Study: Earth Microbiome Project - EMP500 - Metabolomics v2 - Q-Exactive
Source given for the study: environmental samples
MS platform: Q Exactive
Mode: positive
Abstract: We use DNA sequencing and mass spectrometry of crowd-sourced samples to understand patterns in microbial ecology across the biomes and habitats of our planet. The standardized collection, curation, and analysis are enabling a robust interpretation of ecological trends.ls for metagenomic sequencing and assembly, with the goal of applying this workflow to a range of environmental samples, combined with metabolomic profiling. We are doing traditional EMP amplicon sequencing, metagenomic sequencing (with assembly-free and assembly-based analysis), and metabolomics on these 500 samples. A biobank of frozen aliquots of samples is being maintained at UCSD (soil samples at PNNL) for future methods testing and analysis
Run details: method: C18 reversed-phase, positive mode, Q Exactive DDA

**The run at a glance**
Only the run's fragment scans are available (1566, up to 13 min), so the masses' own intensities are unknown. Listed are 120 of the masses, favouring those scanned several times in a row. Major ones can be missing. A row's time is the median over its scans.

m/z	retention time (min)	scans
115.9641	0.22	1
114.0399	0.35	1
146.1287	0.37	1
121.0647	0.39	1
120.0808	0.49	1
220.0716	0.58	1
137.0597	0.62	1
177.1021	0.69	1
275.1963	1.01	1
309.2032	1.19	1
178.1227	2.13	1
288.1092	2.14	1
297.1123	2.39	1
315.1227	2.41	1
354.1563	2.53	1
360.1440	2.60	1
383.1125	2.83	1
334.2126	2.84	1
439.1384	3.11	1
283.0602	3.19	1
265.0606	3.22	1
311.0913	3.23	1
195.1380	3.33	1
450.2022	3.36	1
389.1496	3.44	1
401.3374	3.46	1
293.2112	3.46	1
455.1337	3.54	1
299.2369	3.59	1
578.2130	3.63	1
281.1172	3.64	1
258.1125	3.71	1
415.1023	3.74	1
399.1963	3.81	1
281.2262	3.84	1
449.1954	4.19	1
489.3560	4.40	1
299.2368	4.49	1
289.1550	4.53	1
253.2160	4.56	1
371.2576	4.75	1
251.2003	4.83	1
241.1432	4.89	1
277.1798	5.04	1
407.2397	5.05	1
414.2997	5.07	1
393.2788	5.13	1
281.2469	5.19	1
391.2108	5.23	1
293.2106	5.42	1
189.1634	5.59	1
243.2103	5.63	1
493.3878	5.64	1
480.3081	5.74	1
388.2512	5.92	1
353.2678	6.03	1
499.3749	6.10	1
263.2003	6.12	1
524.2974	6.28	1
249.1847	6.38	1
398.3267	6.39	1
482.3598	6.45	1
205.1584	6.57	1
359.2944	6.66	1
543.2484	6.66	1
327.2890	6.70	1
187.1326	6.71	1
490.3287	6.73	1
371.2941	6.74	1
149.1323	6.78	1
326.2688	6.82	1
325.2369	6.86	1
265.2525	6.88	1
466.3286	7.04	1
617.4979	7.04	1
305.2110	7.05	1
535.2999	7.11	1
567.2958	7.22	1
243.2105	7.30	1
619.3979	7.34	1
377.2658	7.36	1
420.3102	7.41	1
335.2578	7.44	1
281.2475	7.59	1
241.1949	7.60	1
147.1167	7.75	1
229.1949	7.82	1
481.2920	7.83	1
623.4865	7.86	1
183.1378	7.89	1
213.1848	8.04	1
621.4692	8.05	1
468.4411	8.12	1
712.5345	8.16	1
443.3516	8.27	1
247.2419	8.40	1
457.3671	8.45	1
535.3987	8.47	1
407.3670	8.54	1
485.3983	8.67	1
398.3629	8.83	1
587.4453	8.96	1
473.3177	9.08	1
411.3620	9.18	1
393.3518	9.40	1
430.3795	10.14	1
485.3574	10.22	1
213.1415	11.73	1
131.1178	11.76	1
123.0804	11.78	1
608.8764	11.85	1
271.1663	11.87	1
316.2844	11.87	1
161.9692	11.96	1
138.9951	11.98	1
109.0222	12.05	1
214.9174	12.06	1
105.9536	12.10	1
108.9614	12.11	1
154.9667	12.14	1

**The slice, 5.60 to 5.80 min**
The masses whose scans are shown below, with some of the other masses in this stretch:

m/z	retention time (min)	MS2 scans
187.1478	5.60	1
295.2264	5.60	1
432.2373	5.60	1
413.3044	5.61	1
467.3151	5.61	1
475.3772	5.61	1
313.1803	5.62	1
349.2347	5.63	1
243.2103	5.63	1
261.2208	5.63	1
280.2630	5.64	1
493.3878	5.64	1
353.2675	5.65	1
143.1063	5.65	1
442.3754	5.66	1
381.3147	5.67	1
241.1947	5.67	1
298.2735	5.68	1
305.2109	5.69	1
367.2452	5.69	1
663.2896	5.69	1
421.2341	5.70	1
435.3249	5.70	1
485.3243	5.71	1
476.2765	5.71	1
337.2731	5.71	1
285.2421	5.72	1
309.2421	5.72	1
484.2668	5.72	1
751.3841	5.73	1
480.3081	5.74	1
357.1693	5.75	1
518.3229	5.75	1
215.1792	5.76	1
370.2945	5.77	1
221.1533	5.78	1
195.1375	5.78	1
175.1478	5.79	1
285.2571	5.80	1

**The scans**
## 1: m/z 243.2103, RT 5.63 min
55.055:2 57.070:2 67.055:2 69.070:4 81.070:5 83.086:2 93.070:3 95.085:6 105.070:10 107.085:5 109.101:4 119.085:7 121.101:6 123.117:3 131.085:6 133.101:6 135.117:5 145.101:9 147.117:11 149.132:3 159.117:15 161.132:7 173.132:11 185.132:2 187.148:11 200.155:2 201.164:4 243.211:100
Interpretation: Ion formula C18H27+; adduct and structure open. (p = 1.00).
Assigned peaks:
243.211 C18H27+ precursor
201.164 C15H21+ (C3H6 lost)
200.155 C15H20+•
187.148 C14H19+ (C4H8 lost)
185.132 C14H17+ (C4H10 lost)
173.132 C13H17+ (C5H10 lost)
161.132 C12H17+ (C6H10 lost)
159.117 C12H15+ (C6H12 lost)
145.101 C11H13+ (C7H14 lost)
131.085 C10H11+
119.085 C9H11+
109.101 C8H13+
107.085 C8H11+
105.070 C8H9+
95.085 C7H11+
93.070 C7H9+
83.086 C6H11+
81.070 C6H9+
69.070 C5H9+
67.055 C5H7+
57.070 C4H9+
55.055 C4H7+

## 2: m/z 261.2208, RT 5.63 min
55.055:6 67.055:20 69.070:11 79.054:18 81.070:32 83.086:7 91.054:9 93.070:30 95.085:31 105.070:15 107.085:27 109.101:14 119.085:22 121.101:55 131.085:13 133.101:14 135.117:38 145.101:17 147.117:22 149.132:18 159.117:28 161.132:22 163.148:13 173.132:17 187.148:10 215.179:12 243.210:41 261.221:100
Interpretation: Ion formula C18H29O+; adduct and structure open. (p = 1.00).
Assigned peaks:
261.221 C18H29O+ precursor
243.210 C18H27+ (H2O lost)
215.179 C16H23+ (C2H6O lost)
187.148 C14H19+ (C4H10O lost)
173.132 C13H17+ (C5H12O lost)
163.148 C12H19+ (C6H10O lost)
161.132 C12H17+
159.117 C12H15+
145.101 C11H13+
131.085 C10H11+
119.085 C9H11+
109.101 C8H13+
107.085 C8H11+
105.070 C8H9+
95.085 C7H11+
93.070 C7H9+
91.054 C7H7+
83.086 C6H11+
81.070 C6H9+
79.054 C6H7+
69.070 C5H9+
67.055 C5H7+
55.055 C4H7+

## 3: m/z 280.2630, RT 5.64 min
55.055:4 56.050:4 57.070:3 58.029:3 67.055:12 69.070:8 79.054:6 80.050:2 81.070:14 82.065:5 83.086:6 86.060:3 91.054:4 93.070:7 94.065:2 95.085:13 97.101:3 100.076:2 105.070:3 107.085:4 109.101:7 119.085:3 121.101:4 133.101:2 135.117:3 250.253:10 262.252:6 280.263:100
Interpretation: Ion formula C18H34NO+; adduct and structure open. (p = 0.99).
Assigned peaks:
280.263 C18H34NO+ precursor
262.252 C18H32N+ (H2O lost)
250.253 C17H32N+ (CH2O lost)
119.085 C9H11+
109.101 C8H13+
107.085 C8H11+
105.070 C8H9+
100.076 C5H10NO+
97.101 C7H13+
95.085 C7H11+
94.065 C6H8N+
93.070 C7H9+
91.054 C7H7+
86.060 C4H8NO+
83.086 C6H11+
82.065 C5H8N+
81.070 C6H9+
80.050 C5H6N+
79.054 C6H7+
69.070 C5H9+
67.055 C5H7+
58.029 C2H4NO+
57.070 C4H9+
56.050 C3H6N+
55.055 C4H7+

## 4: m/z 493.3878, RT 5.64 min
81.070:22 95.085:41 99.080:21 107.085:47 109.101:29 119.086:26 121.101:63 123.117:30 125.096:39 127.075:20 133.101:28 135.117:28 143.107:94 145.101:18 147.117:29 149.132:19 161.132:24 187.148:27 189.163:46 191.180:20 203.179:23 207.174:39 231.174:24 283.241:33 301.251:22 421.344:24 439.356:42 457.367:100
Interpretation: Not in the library, but it fragments like Panaxatriol (CC1(C)CCCC(C)(C2CCC3(C)C2C(O)CC2C4(C)CCC(O)C(C)(C)C4C(O)CC23C)O1) offset by +15.9949 = +O. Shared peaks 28, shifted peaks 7. Ion C30H53O5+, neutral C30H52O5. The formula is firmer than the structure.
Assigned peaks:
457.367 C30H49O3+ (2 H2O lost)
439.356 C30H47O2+ (3 H2O lost)
231.174 C16H23O+
207.174 C14H23O+
203.179 C15H23+
191.180 C14H23+
189.163 C14H21+
187.148 C14H19+
161.132 C12H17+
145.101 C11H13+
143.107 C8H15O2+
125.096 C8H13O+
119.086 C9H11+
109.101 C8H13+
107.085 C8H11+
99.080 C6H11O+
95.085 C7H11+
81.070 C6H9+

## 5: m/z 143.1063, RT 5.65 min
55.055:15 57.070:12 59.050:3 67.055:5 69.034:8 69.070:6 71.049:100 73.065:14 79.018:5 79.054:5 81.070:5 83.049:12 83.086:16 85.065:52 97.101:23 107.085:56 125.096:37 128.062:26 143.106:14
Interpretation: Ion formula C8H15O2+; adduct and structure open. (p = 1.00).
Assigned peaks:
143.106 C8H15O2+ precursor
125.096 C8H13O+ (H2O lost)
107.085 C8H11+ (2 H2O lost)
97.101 C7H13+ (CH2O2 lost)
85.065 C5H9O+ (C3H6O lost)
83.086 C6H11+ (C2H4O2 lost)
83.049 C5H7O+ (C3H8O lost)
81.070 C6H9+ (C2H6O2 lost)
79.054 C6H7+
73.065 C4H9O+ (C4H6O lost)
71.049 C4H7O+ (C4H8O lost)
69.070 C5H9+ (C3H6O2 lost)
69.034 C4H5O+ (C4H10O lost)
67.055 C5H7+ (C3H8O2 lost)
57.070 C4H9+ (C4H6O2 lost)
55.055 C4H7+ (C4H8O2 lost)

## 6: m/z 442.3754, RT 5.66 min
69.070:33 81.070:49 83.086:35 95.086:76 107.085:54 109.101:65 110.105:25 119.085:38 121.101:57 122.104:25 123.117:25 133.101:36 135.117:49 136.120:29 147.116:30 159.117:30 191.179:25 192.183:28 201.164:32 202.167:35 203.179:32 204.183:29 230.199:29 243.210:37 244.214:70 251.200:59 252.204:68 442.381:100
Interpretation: Ion formula C30H49O2+; adduct and structure open. (p = 0.98) Class: Prenol lipids. What was isolated is the M+1 isotope of that ion.

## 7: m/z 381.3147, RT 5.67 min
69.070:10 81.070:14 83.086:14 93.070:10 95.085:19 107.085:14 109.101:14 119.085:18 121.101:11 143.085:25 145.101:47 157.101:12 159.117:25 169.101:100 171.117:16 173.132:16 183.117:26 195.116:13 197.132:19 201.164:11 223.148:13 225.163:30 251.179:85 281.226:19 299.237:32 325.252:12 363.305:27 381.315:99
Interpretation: Ion formula C27H41O+; adduct and structure open. (p = 0.99).
Assigned peaks:
381.315 C27H41O+ precursor
363.305 C27H39+ (H2O lost)
325.252 C23H33O+ (C4H8 lost)
299.237 C21H31O+ (C6H10 lost)
281.226 C21H29+
251.179 C19H23+
225.163 C17H21+
223.148 C17H19+
201.164 C15H21+
197.132 C15H17+
195.116 C15H15+
183.117 C14H15+
173.132 C13H17+
171.117 C13H15+
169.101 C13H13+
159.117 C12H15+
157.101 C12H13+
145.101 C11H13+
143.085 C11H11+
119.085 C9H11+
109.101 C8H13+
107.085 C8H11+
95.085 C7H11+
93.070 C7H9+
83.086 C6H11+
81.070 C6H9+
69.070 C5H9+

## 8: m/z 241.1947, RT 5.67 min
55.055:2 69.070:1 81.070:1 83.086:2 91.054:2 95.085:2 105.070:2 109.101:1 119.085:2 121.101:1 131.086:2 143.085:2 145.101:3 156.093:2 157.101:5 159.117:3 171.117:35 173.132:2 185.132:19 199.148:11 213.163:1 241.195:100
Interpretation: Ion formula C18H25+; adduct and structure open. (p = 1.00).
Assigned peaks:
241.195 C18H25+ precursor
199.148 C15H19+ (C3H6 lost)
185.132 C14H17+ (C4H8 lost)
173.132 C13H17+ (C5H8 lost)
171.117 C13H15+ (C5H10 lost)
159.117 C12H15+ (C6H10 lost)
157.101 C12H13+ (C6H12 lost)
145.101 C11H13+ (C7H12 lost)
143.085 C11H11+ (C7H14 lost)
131.086 C10H11+
119.085 C9H11+
105.070 C8H9+
95.085 C7H11+
91.054 C7H7+
83.086 C6H11+
81.070 C6H9+
69.070 C5H9+
55.055 C4H7+

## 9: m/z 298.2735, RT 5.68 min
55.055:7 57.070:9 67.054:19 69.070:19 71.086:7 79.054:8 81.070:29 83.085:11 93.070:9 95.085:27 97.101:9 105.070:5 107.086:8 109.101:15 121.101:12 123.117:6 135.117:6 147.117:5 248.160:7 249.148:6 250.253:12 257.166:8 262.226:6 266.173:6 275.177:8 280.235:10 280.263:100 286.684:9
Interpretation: Ion formula C18H36NO2+; adduct and structure open. (p = 0.97).
Assigned peaks:
280.263 C18H34NO+ (H2O lost)
250.253 C17H32N+ (CH4O2 lost)
109.101 C8H13+
107.086 C8H11+
105.070 C8H9+
97.101 C7H13+
95.085 C7H11+
93.070 C7H9+
83.085 C6H11+
81.070 C6H9+
79.054 C6H7+
71.086 C5H11+
69.070 C5H9+
67.054 C5H7+
57.070 C4H9+
55.055 C4H7+

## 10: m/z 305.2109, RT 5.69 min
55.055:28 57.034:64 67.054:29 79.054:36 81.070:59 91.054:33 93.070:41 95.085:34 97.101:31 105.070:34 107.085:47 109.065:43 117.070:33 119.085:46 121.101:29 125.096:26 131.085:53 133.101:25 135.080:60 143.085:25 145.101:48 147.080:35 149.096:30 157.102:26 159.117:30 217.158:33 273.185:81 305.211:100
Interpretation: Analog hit: FA 20:4;O | [M+H-H2O]+ | delta +1.9793 | +O -CH2. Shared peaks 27, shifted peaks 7. That gives C19H29O3+. The formula is firmer than the structure.
Assigned peaks:
305.211 C19H29O3+ precursor
159.117 C12H15+
157.102 C12H13+
149.096 C10H13O+
147.080 C10H11O+
145.101 C11H13+
143.085 C11H11+
135.080 C9H11O+
131.085 C10H11+
125.096 C8H13O+
119.085 C9H11+
117.070 C9H9+
109.065 C7H9O+
107.085 C8H11+
105.070 C8H9+
95.085 C7H11+
93.070 C7H9+
91.054 C7H7+
81.070 C6H9+
79.054 C6H7+
67.054 C5H7+
57.034 C3H5O+
55.055 C4H7+

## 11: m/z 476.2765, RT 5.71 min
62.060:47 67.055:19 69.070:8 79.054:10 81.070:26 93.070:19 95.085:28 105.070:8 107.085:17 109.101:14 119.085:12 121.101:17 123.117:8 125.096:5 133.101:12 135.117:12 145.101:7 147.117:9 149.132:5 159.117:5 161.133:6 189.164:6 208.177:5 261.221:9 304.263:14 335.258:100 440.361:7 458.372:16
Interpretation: [M+H]+ of LPE 18:3, C23H42NO7P (rule-based lipid annotation).
Assigned peaks:
335.258 C21H35O3+
304.263 C20H34NO+
261.221 C18H29O+
189.164 C14H21+
161.133 C12H17+
159.117 C12H15+
145.101 C11H13+
125.096 C8H13O+
119.085 C9H11+
109.101 C8H13+
107.085 C8H11+
105.070 C8H9+
95.085 C7H11+
93.070 C7H9+
81.070 C6H9+
79.054 C6H7+
69.070 C5H9+
67.055 C5H7+
62.060 C2H8NO+

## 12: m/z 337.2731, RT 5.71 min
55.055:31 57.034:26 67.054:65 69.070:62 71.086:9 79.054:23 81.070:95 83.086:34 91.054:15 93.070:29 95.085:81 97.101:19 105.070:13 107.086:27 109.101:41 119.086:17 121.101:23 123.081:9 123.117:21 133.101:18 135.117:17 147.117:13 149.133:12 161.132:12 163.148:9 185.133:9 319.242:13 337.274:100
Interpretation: Ion formula C21H37O3+; adduct and structure open. (p = 1.00).
Assigned peaks:
337.274 C21H37O3+ precursor
185.133 C14H17+
163.148 C12H19+
161.132 C12H17+
123.081 C8H11O+
119.086 C9H11+
109.101 C8H13+
107.086 C8H11+
105.070 C8H9+
97.101 C7H13+
95.085 C7H11+
93.070 C7H9+
91.054 C7H7+
83.086 C6H11+
81.070 C6H9+
79.054 C6H7+
71.086 C5H11+
69.070 C5H9+
67.054 C5H7+
57.034 C3H5O+
55.055 C4H7+

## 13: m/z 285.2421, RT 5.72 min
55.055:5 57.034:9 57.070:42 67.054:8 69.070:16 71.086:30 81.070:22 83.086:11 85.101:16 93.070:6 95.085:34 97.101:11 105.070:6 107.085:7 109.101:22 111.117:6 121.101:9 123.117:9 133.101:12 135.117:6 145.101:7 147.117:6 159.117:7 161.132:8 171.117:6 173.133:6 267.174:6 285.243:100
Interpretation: Ion formula C17H33O3+; adduct and structure open. (p = 1.00).
Assigned peaks:
285.243 C17H33O3+ precursor
145.101 C11H13+
111.117 C8H15+
109.101 C8H13+
107.085 C8H11+
105.070 C8H9+
97.101 C7H13+
95.085 C7H11+
93.070 C7H9+
85.101 C6H13+
83.086 C6H11+
81.070 C6H9+
71.086 C5H11+
69.070 C5H9+
67.054 C5H7+
57.070 C4H9+
57.034 C3H5O+
55.055 C4H7+

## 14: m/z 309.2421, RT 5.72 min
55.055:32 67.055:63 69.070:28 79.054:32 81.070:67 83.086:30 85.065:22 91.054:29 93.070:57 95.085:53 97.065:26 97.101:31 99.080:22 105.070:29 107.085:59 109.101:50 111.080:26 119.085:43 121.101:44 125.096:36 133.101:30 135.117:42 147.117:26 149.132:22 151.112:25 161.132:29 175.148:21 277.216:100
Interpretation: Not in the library, but it fragments like FA 18:2;O offset by +12.0000 = +C. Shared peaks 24, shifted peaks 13. Likely C19H32O3, observed as [M+H]+. The link is tentative.
Assigned peaks:
175.148 C13H19+
161.132 C12H17+
151.112 C10H15O+
125.096 C8H13O+
119.085 C9H11+
111.080 C7H11O+
109.101 C8H13+
107.085 C8H11+
105.070 C8H9+
99.080 C6H11O+
97.101 C7H13+
97.065 C6H9O+
95.085 C7H11+
93.070 C7H9+
91.054 C7H7+
85.065 C5H9O+
83.086 C6H11+
81.070 C6H9+
79.054 C6H7+
69.070 C5H9+
67.055 C5H7+
55.055 C4H7+

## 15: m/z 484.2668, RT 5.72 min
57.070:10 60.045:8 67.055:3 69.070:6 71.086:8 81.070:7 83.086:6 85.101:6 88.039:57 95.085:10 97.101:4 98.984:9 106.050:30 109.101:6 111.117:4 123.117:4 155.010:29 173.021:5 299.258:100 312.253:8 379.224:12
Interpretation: Tentatively the lipid LPS 15:0 (C21H42NO9P, [M+H]+). (p = 0.60).
Assigned peaks:
379.224 C18H36O6P+
312.253 C18H34NO3+
299.258 C18H35O3+
173.021 C3H10O6P+
155.010 C3H8O5P+
111.117 C8H15+
109.101 C8H13+
106.050 C3H8NO3+
98.984 H4O4P+
97.101 C7H13+
95.085 C7H11+
88.039 C3H6NO2+
85.101 C6H13+
83.086 C6H11+
81.070 C6H9+
71.086 C5H11+
69.070 C5H9+
60.045 C2H6NO+
57.070 C4H9+

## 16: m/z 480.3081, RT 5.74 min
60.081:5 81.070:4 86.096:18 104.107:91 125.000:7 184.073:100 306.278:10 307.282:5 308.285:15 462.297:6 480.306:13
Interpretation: Level 3: LPC 15:1 | C23H46NO7P | [M+H]+. The chain is known only by its carbons and double bonds.
Assigned peaks:
480.306 C23H47NO7P+ precursor
462.297 C23H45NO6P+ (H2O lost)
306.278 C20H36NO+
184.073 C5H15NO4P+
125.000 C2H6O4P+
104.107 C5H14NO+
86.096 C5H12N+
60.081 C3H10N+

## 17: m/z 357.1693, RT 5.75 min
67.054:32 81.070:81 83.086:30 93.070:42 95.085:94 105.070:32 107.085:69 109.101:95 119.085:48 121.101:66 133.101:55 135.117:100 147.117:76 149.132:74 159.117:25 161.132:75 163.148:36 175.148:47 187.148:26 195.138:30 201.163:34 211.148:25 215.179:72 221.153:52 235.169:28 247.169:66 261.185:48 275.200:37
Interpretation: Precursor ion composition C21H25O5+; no structure assigned.
Assigned peaks:
221.153 C14H21O2+
211.148 C16H19+
201.163 C15H21+
195.138 C12H19O2+
187.148 C14H19+
175.148 C13H19+
163.148 C12H19+
161.132 C12H17+
159.117 C12H15+
119.085 C9H11+
109.101 C8H13+
107.085 C8H11+
105.070 C8H9+
95.085 C7H11+
93.070 C7H9+
83.086 C6H11+
81.070 C6H9+
67.054 C5H7+

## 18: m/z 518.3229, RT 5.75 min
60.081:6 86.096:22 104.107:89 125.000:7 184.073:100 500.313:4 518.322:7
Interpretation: Lipid: LPC 18:3 (C26H48NO7P, [M+H]+).
Assigned peaks:
518.322 C26H49NO7P+ precursor
184.073 C5H15NO4P+
125.000 C2H6O4P+
104.107 C5H14NO+
86.096 C5H12N+
60.081 C3H10N+

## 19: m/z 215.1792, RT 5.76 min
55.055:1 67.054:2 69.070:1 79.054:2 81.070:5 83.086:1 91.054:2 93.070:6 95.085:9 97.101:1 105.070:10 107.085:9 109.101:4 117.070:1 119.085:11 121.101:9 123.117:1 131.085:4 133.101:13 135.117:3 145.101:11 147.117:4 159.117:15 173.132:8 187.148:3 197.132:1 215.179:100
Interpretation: Ion formula C16H23+; adduct and structure open. (p = 1.00).
Assigned peaks:
215.179 C16H23+ precursor
187.148 C14H19+ (C2H4 lost)
173.132 C13H17+ (C3H6 lost)
159.117 C12H15+ (C4H8 lost)
145.101 C11H13+ (C5H10 lost)
131.085 C10H11+ (C6H12 lost)
119.085 C9H11+ (C7H12 lost)
117.070 C9H9+ (C7H14 lost)
109.101 C8H13+
107.085 C8H11+
105.070 C8H9+
95.085 C7H11+
93.070 C7H9+
91.054 C7H7+
83.086 C6H11+
81.070 C6H9+
79.054 C6H7+
69.070 C5H9+
67.054 C5H7+
55.055 C4H7+

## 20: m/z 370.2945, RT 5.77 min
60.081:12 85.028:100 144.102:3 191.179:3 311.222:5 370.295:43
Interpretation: Ion C21H40NO4+, likely [M]+ of C21H40NO4; structure open. (p = 0.89). Class: Fatty Acyls.
Assigned peaks:
370.295 C21H40NO4+ precursor
311.222 C18H31O4+ (C3H9N lost)
85.028 C4H5O2+
60.081 C3H10N+

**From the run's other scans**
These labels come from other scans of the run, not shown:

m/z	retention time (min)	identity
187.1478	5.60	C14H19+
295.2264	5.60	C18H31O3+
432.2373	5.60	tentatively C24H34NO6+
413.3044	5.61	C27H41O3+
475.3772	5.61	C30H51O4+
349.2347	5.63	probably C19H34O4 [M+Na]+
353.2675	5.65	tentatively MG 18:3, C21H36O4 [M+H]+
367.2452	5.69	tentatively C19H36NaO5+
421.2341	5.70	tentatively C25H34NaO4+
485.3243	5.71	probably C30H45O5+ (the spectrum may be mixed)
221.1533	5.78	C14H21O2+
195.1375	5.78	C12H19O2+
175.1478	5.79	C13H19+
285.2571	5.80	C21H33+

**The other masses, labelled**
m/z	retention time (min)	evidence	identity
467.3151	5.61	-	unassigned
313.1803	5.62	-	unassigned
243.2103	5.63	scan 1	C18H27+
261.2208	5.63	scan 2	C18H29O+
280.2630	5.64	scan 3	C18H34NO+
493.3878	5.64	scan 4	C30H53O5+
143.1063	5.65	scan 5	C8H15O2+
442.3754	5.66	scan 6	perhaps an isotope peak of C30H49O2+
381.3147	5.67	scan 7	C27H41O+
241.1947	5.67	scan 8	C18H25+
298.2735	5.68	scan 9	C18H36NO2+
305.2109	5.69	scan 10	C19H29O3+
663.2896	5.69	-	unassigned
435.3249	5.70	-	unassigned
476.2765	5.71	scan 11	LPE 18:3, C23H42NO7P [M+H]+
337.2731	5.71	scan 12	C21H37O3+
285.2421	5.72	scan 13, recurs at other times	C17H33O3+ (perhaps background, or a peak's tail)
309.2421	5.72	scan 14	probably C19H32O3 [M+H]+
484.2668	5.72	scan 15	tentatively LPS 15:0, C21H42NO9P [M+H]+
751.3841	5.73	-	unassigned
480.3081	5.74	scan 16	LPC 15:1, C23H46NO7P [M+H]+
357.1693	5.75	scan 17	C21H25O5+
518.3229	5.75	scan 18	LPC 18:3, C26H48NO7P [M+H]+
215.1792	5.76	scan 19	C16H23+
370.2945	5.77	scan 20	probably C21H40NO4 [M]+